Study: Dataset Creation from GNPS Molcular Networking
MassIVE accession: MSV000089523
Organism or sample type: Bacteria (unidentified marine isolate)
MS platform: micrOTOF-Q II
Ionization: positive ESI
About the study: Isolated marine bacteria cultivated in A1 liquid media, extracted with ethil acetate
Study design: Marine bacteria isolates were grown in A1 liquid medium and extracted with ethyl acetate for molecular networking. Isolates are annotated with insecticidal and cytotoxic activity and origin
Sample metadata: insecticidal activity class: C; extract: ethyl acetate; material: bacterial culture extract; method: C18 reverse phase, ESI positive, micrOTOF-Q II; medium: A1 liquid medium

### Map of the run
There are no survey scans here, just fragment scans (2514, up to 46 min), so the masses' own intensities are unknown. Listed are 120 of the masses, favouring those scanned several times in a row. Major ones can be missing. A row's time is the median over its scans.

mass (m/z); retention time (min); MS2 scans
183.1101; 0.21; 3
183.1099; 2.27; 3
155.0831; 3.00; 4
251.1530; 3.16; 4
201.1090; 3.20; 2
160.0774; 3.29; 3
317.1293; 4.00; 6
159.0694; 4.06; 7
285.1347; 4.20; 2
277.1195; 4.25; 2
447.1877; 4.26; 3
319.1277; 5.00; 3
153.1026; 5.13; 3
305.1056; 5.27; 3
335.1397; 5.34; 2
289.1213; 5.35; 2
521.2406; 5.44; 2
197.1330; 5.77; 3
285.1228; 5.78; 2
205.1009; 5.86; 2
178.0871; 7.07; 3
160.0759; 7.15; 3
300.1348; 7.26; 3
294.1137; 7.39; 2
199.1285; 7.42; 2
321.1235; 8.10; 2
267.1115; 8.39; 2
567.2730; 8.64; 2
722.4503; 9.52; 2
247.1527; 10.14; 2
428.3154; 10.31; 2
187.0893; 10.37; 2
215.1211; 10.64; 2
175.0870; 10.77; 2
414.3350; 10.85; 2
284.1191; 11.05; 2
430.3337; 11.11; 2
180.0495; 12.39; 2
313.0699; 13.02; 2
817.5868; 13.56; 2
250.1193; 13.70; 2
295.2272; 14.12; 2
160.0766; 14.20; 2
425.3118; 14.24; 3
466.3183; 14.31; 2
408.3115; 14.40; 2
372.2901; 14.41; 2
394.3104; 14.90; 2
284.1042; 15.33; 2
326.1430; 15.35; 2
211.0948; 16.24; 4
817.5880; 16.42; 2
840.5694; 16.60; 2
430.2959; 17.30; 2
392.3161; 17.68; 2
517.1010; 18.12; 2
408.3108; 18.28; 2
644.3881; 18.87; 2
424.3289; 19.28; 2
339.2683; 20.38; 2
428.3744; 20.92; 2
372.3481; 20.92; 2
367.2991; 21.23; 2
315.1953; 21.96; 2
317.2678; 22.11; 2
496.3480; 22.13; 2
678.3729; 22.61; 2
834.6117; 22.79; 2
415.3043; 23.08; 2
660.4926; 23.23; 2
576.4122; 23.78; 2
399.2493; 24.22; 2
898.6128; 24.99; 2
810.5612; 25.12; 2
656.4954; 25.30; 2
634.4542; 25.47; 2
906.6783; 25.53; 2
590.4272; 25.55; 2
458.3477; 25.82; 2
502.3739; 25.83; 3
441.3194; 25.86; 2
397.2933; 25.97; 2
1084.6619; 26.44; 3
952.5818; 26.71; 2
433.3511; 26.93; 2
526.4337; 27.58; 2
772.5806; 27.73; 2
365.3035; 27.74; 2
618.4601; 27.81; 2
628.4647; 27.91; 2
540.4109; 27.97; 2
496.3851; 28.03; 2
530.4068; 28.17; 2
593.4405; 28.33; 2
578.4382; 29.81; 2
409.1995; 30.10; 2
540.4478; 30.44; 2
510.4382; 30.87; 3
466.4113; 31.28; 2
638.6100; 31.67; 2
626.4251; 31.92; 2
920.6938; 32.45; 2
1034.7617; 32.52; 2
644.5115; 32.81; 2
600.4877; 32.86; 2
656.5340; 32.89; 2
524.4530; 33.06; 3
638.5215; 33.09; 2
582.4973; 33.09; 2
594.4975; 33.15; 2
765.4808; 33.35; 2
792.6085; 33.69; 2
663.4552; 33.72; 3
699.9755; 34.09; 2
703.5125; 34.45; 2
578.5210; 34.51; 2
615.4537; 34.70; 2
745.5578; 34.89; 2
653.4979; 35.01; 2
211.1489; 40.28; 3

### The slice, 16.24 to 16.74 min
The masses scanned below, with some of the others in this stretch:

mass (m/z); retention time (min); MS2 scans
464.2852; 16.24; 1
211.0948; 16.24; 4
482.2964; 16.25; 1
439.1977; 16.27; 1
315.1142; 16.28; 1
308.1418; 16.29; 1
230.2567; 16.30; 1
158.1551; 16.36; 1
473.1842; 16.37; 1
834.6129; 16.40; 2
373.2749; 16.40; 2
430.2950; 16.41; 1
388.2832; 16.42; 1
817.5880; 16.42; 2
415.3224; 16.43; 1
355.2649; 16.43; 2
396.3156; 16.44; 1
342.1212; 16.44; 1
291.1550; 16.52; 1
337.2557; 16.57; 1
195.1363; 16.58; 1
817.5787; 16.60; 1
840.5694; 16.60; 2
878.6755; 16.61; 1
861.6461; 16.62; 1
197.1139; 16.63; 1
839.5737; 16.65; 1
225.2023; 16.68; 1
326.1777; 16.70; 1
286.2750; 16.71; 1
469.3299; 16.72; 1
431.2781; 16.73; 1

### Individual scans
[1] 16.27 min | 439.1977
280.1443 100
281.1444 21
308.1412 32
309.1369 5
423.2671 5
Likely formula C23H26N4O5 ([M+H]+, ion C23H27N4O5+). Estimated probability 0.91. Class: Carboxylic acids and derivatives.
Peak assignments: 280.1443 C17H18N3O+ | 309.1369 C22H17N2+

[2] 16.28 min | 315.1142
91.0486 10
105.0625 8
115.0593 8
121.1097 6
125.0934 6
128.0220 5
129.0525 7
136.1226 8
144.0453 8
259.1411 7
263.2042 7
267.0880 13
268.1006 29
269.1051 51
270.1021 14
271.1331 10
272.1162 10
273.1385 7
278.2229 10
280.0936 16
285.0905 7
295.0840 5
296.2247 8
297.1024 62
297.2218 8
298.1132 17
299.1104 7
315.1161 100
Tentative formulas, best first: C17H16FN2O3+, score 0.72. Top candidate: [M+H]+ of C17H15FN2O3. If C17H16FN2O3+: peaks explained: 297.1024 C17H14FN2O2+, 280.0936 C17H14NO3+, 269.1051 C16H14FN2O+, 144.0453 C6H7FNO2+, 91.0486 C2H7N2O2+. Neutral losses: H2O to 297.1024, CH2O2 to 269.1051.

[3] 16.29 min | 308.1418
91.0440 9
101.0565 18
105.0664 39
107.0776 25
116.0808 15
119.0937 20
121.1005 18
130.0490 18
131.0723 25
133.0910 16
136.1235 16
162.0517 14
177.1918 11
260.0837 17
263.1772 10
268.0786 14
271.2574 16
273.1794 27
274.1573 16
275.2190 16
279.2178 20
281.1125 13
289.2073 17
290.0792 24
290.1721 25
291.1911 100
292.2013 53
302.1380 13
By mass alone: 130.0490 C5H8NO3+, 121.1005 C9H13+.

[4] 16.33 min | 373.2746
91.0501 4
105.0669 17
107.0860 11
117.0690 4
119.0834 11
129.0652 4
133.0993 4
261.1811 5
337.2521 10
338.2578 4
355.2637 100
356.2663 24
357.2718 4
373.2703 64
Ion formula C24H37O3+; adduct and structure open. Estimated probability 0.96.
Peak assignments: 107.0860 C8H11+ | 337.2521 C24H33O+ | 355.2637 C24H35O2+ | 373.2703 C24H37O3+ (precursor)

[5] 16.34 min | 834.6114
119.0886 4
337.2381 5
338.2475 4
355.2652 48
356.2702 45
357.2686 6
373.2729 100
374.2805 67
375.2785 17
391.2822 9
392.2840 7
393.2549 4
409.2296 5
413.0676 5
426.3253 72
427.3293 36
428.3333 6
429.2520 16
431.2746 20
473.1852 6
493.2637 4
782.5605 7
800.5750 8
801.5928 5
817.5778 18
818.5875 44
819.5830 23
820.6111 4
Ion formula probably C48H84NO10+. Estimated probability 0.58.
Peak assignments: 338.2475 C23H32NO+ | 373.2729 C24H37O3+ | 374.2805 C27H36N+ | 391.2822 C24H39O4+ | 429.2520 C33H33+ | 817.5778 C48H81O10+

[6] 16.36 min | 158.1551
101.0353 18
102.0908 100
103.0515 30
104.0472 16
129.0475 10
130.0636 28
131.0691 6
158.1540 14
Likely formula C9H19NO ([M+H]+, ion C9H20NO+). Estimated probability 0.86.
Peak assignments: 102.0908 C5H12NO+ | 158.1540 C9H20NO+ (precursor)

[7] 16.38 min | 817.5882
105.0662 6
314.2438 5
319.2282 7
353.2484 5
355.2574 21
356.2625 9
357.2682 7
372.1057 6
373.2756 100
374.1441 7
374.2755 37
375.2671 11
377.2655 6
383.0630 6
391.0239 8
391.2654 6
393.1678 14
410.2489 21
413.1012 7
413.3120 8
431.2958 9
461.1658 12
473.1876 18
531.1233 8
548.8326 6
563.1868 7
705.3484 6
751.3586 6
Ion formula C48H81O10+; adduct and structure open.

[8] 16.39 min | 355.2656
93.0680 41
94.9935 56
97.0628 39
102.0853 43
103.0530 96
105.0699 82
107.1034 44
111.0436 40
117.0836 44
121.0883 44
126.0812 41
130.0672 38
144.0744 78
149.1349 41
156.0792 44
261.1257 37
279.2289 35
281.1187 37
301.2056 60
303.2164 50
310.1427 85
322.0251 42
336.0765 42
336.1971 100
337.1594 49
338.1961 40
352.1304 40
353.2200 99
Ion formula probably C24H35O2+. Much of the strong signal is not assigned to this ion.

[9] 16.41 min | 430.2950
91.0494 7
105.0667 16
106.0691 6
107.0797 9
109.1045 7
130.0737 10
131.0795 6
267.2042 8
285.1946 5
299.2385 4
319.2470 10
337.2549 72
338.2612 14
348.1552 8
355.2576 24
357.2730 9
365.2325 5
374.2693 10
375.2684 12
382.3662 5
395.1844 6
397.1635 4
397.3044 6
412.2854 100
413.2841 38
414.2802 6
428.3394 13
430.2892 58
Ion formula probably C26H40NO4+.

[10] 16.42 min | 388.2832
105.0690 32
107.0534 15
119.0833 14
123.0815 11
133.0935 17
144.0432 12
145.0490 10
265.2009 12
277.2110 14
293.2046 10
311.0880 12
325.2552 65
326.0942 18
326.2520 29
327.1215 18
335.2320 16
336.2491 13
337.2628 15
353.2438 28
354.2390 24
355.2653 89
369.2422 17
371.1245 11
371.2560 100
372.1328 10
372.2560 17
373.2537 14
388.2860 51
Ion formula probably C24H38NO3+. This scan alone may not settle the call.

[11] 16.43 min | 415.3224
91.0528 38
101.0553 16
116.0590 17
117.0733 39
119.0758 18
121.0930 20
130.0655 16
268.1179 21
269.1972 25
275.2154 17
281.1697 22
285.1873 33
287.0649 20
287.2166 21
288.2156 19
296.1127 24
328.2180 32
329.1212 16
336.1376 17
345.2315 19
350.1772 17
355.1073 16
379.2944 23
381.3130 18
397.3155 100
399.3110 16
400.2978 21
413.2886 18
By mass alone: 130.0655 C9H8N+.

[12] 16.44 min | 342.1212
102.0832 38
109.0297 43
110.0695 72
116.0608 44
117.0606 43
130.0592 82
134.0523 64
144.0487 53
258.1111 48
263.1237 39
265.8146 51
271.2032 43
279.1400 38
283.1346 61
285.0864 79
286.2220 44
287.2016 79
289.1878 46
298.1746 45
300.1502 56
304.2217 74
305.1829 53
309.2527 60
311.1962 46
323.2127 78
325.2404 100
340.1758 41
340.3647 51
Not annotated.

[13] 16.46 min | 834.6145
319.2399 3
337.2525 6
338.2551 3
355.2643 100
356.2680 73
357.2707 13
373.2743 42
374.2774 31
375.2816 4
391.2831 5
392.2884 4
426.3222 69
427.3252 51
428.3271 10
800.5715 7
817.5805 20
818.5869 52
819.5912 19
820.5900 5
Ion formula C48H84NO10+; adduct and structure open. Estimated probability 0.97. Class: Steroids and steroid derivatives.
Peak assignments: 337.2525 C24H33O+ | 355.2643 C24H35O2+ | 391.2831 C24H39O4+ | 426.3222 C24H44NO5+ | 817.5805 C48H81O10+

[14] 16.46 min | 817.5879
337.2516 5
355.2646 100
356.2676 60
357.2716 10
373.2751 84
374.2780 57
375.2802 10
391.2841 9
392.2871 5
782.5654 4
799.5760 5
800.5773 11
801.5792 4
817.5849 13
Ion formula C48H81O10+; adduct and structure open. Estimated probability 1.00. Class: Steroids and steroid derivatives.
Peak assignments: 337.2516 C24H33O+ | 373.2751 C24H37O3+ | 391.2841 C24H39O4+ | 817.5849 C48H81O10+ (precursor)

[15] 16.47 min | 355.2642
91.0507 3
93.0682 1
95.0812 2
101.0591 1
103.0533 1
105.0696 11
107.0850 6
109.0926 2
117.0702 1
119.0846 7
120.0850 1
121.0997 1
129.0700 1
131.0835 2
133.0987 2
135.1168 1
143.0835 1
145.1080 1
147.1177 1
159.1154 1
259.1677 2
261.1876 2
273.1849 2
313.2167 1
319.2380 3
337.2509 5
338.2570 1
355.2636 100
Ion formula probably C24H35O2+. Estimated probability 0.61.
Peak assignments: 93.0682 C7H9+ | 101.0591 C5H9O2+ | 103.0533 C8H7+ | 105.0696 C8H9+ | 107.0850 C8H11+ | 117.0702 C9H9+ | 119.0846 C9H11+ | 121.0997 C9H13+ | 129.0700 C10H9+ | 131.0835 C10H11+ | 135.1168 C10H15+ | 143.0835 C11H11+ | 159.1154 C12H15+ | 259.1677 C17H23O2+ | 273.1849 C18H25O2+ | 313.2167 C21H29O2+ | 319.2380 C24H31+ | 337.2509 C24H33O+ | 355.2636 C24H35O2+ (precursor)

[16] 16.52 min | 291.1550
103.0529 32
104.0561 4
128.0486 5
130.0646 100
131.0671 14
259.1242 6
Tentative formulas, best first: C12H23N2O6+, score 0.18. By mass alone: 130.0646 C9H8N+.

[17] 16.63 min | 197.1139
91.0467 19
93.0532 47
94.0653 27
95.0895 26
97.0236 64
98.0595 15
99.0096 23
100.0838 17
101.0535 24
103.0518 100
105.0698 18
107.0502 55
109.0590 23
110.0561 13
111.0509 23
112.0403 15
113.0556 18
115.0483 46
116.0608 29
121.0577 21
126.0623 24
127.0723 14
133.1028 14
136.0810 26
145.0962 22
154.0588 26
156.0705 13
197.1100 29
By mass alone: 93.0532 C3H9O3+.

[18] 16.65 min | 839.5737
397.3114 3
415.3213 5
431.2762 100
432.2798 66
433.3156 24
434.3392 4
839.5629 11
Ion formula probably C48H80NaO10+. Another ion of the same compound would help confirm this. Estimated probability 0.55.
Peak assignments: 415.3213 C27H43O3+ | 433.3156 C23H45O7+ | 839.5629 C48H80NaO10+ (precursor)

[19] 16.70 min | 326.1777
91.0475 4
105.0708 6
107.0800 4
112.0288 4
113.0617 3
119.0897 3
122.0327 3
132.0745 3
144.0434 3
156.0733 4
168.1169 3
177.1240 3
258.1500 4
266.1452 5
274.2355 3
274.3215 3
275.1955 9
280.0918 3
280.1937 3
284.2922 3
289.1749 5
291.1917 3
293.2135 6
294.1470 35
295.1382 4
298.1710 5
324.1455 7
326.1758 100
Ion formula probably C20H24NO3+.

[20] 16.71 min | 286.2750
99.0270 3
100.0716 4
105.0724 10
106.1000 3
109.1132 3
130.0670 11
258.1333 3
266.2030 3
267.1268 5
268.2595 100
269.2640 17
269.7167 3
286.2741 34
Ion formula C17H36NO2+; adduct and structure open. Much of the strong signal is not assigned to this ion.

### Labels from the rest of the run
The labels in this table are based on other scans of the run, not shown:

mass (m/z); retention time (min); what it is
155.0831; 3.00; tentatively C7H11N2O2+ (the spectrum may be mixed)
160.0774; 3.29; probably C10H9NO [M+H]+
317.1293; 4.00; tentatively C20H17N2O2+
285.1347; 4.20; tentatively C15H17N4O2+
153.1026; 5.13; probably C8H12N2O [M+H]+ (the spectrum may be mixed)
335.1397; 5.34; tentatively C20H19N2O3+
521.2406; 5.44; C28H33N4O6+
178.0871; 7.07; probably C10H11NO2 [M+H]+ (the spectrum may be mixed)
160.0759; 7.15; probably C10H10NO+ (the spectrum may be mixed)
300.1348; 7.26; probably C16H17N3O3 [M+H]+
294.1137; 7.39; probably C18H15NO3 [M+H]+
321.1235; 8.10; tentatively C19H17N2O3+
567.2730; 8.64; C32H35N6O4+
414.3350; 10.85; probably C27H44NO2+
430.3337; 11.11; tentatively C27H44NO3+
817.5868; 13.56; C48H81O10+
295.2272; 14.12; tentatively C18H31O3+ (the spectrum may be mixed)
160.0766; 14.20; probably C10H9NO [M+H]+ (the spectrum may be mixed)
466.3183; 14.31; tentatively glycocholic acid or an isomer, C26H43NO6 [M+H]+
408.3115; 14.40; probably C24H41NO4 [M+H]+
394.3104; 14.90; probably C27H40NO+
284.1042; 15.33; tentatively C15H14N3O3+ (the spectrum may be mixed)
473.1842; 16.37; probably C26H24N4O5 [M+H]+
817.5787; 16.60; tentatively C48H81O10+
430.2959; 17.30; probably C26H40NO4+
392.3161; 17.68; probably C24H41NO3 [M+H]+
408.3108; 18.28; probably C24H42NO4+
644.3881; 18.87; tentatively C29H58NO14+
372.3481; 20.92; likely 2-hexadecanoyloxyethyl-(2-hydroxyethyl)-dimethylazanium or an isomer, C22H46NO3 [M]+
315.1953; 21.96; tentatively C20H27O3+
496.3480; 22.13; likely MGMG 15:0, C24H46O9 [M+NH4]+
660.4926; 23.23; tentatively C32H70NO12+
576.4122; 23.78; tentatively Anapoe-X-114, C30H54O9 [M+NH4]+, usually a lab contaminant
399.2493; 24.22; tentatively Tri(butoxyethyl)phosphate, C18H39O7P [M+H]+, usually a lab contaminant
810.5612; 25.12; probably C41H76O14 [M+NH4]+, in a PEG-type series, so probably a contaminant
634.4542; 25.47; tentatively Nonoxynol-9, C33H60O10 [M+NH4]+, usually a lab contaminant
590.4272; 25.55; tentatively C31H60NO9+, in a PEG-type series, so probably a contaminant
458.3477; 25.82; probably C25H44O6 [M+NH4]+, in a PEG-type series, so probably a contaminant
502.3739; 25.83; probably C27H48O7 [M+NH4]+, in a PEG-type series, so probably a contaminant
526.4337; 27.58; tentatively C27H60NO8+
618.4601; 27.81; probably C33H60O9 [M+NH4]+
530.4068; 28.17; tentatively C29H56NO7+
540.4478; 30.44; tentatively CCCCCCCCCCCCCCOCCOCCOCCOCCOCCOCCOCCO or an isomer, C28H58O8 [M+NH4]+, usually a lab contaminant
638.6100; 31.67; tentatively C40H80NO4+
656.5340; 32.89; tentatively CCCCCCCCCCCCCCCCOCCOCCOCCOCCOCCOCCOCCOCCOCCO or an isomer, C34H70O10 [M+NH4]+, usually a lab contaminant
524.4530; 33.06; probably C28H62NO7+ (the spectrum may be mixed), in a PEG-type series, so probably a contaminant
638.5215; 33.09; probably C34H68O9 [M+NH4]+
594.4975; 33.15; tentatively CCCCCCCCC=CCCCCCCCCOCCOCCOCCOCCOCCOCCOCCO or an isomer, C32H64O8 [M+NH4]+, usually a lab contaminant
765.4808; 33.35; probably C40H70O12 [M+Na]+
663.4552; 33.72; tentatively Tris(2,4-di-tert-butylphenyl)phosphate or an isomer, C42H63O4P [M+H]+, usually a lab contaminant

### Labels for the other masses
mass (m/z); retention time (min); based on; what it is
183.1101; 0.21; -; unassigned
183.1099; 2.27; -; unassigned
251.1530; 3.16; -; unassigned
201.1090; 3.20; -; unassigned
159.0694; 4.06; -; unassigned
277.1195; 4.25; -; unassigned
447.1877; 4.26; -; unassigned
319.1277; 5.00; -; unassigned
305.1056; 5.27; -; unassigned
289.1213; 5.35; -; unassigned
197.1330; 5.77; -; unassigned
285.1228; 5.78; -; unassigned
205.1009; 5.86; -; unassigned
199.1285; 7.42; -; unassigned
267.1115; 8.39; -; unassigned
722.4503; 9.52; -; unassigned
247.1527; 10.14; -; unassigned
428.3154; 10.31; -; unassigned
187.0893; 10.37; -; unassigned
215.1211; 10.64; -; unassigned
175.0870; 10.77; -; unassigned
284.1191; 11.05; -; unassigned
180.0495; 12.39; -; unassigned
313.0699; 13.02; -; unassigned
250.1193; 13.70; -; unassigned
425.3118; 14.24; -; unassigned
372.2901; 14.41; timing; probably [M+H-2H2O]+ of the molecule that gives 408.3115 (C24H41NO4)
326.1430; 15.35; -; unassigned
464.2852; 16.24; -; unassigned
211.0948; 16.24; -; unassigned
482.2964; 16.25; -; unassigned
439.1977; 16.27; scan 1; probably C23H26N4O5 [M+H]+
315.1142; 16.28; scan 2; unassigned
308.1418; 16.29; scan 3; unassigned
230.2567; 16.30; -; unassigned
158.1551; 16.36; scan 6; probably C9H19NO [M+H]+
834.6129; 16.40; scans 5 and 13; tentatively C48H84NO10+
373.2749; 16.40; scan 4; C24H37O3+
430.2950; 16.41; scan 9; tentatively C26H40NO4+
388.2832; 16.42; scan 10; tentatively C24H38NO3+
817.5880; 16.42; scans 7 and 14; probably C48H81O10+
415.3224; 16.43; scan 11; unassigned
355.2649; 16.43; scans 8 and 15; tentatively C24H35O2+ (the spectrum may be mixed)
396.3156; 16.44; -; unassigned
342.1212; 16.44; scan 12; unassigned
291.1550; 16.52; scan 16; unassigned
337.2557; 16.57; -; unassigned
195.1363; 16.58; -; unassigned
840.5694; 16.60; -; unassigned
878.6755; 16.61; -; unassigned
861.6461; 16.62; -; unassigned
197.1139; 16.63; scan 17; unassigned
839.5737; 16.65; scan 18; tentatively C48H80NaO10+
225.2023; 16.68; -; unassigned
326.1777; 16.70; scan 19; tentatively C20H24NO3+
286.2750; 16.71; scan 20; probably C17H36NO2+ (the spectrum may be mixed)
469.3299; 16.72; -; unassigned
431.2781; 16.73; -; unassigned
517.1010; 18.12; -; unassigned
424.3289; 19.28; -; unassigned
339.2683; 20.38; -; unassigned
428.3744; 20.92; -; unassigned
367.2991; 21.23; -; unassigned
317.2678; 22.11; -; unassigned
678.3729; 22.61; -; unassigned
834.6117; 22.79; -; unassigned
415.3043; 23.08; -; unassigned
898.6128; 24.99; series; probably an ethoxylated polymer, one of a series 44.026 Da apart in neutral mass
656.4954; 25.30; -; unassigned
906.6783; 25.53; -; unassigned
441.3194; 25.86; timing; probably [M+H]+ of the molecule that gives 458.3477 (C25H44O6), in a PEG-type series, so probably a contaminant
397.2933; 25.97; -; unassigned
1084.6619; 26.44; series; probably an ethoxylated polymer, one of a series 44.026 Da apart in neutral mass
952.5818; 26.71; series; probably an ethoxylated polymer, one of a series 44.026 Da apart in neutral mass
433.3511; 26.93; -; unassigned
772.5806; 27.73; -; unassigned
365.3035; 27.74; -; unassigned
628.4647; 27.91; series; probably an ethoxylated polymer, one of a series 44.026 Da apart in neutral mass
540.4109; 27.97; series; probably an ethoxylated polymer, one of a series 44.026 Da apart in neutral mass
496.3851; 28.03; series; probably an ethoxylated polymer, one of a series 44.026 Da apart in neutral mass
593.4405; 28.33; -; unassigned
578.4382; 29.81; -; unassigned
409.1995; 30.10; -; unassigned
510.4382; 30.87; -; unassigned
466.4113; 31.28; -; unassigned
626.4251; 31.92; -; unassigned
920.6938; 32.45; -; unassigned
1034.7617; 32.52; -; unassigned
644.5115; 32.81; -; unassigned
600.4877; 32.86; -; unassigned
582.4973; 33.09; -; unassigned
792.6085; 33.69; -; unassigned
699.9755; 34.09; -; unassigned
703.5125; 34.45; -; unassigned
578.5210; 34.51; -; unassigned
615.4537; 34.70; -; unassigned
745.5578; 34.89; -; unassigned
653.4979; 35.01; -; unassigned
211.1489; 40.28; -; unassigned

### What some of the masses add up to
- At 14.40 min, 2 masses probably come from one molecule, C24H41NO4: 408.3115 [M+H]+ and 372.2901 [M+H-2H2O]+.
- At 25.82 min, 2 masses probably come from one molecule, C25H44O6, in a PEG-type series, so probably a contaminant: 458.3477 [M+NH4]+ and 441.3194 [M+H]+.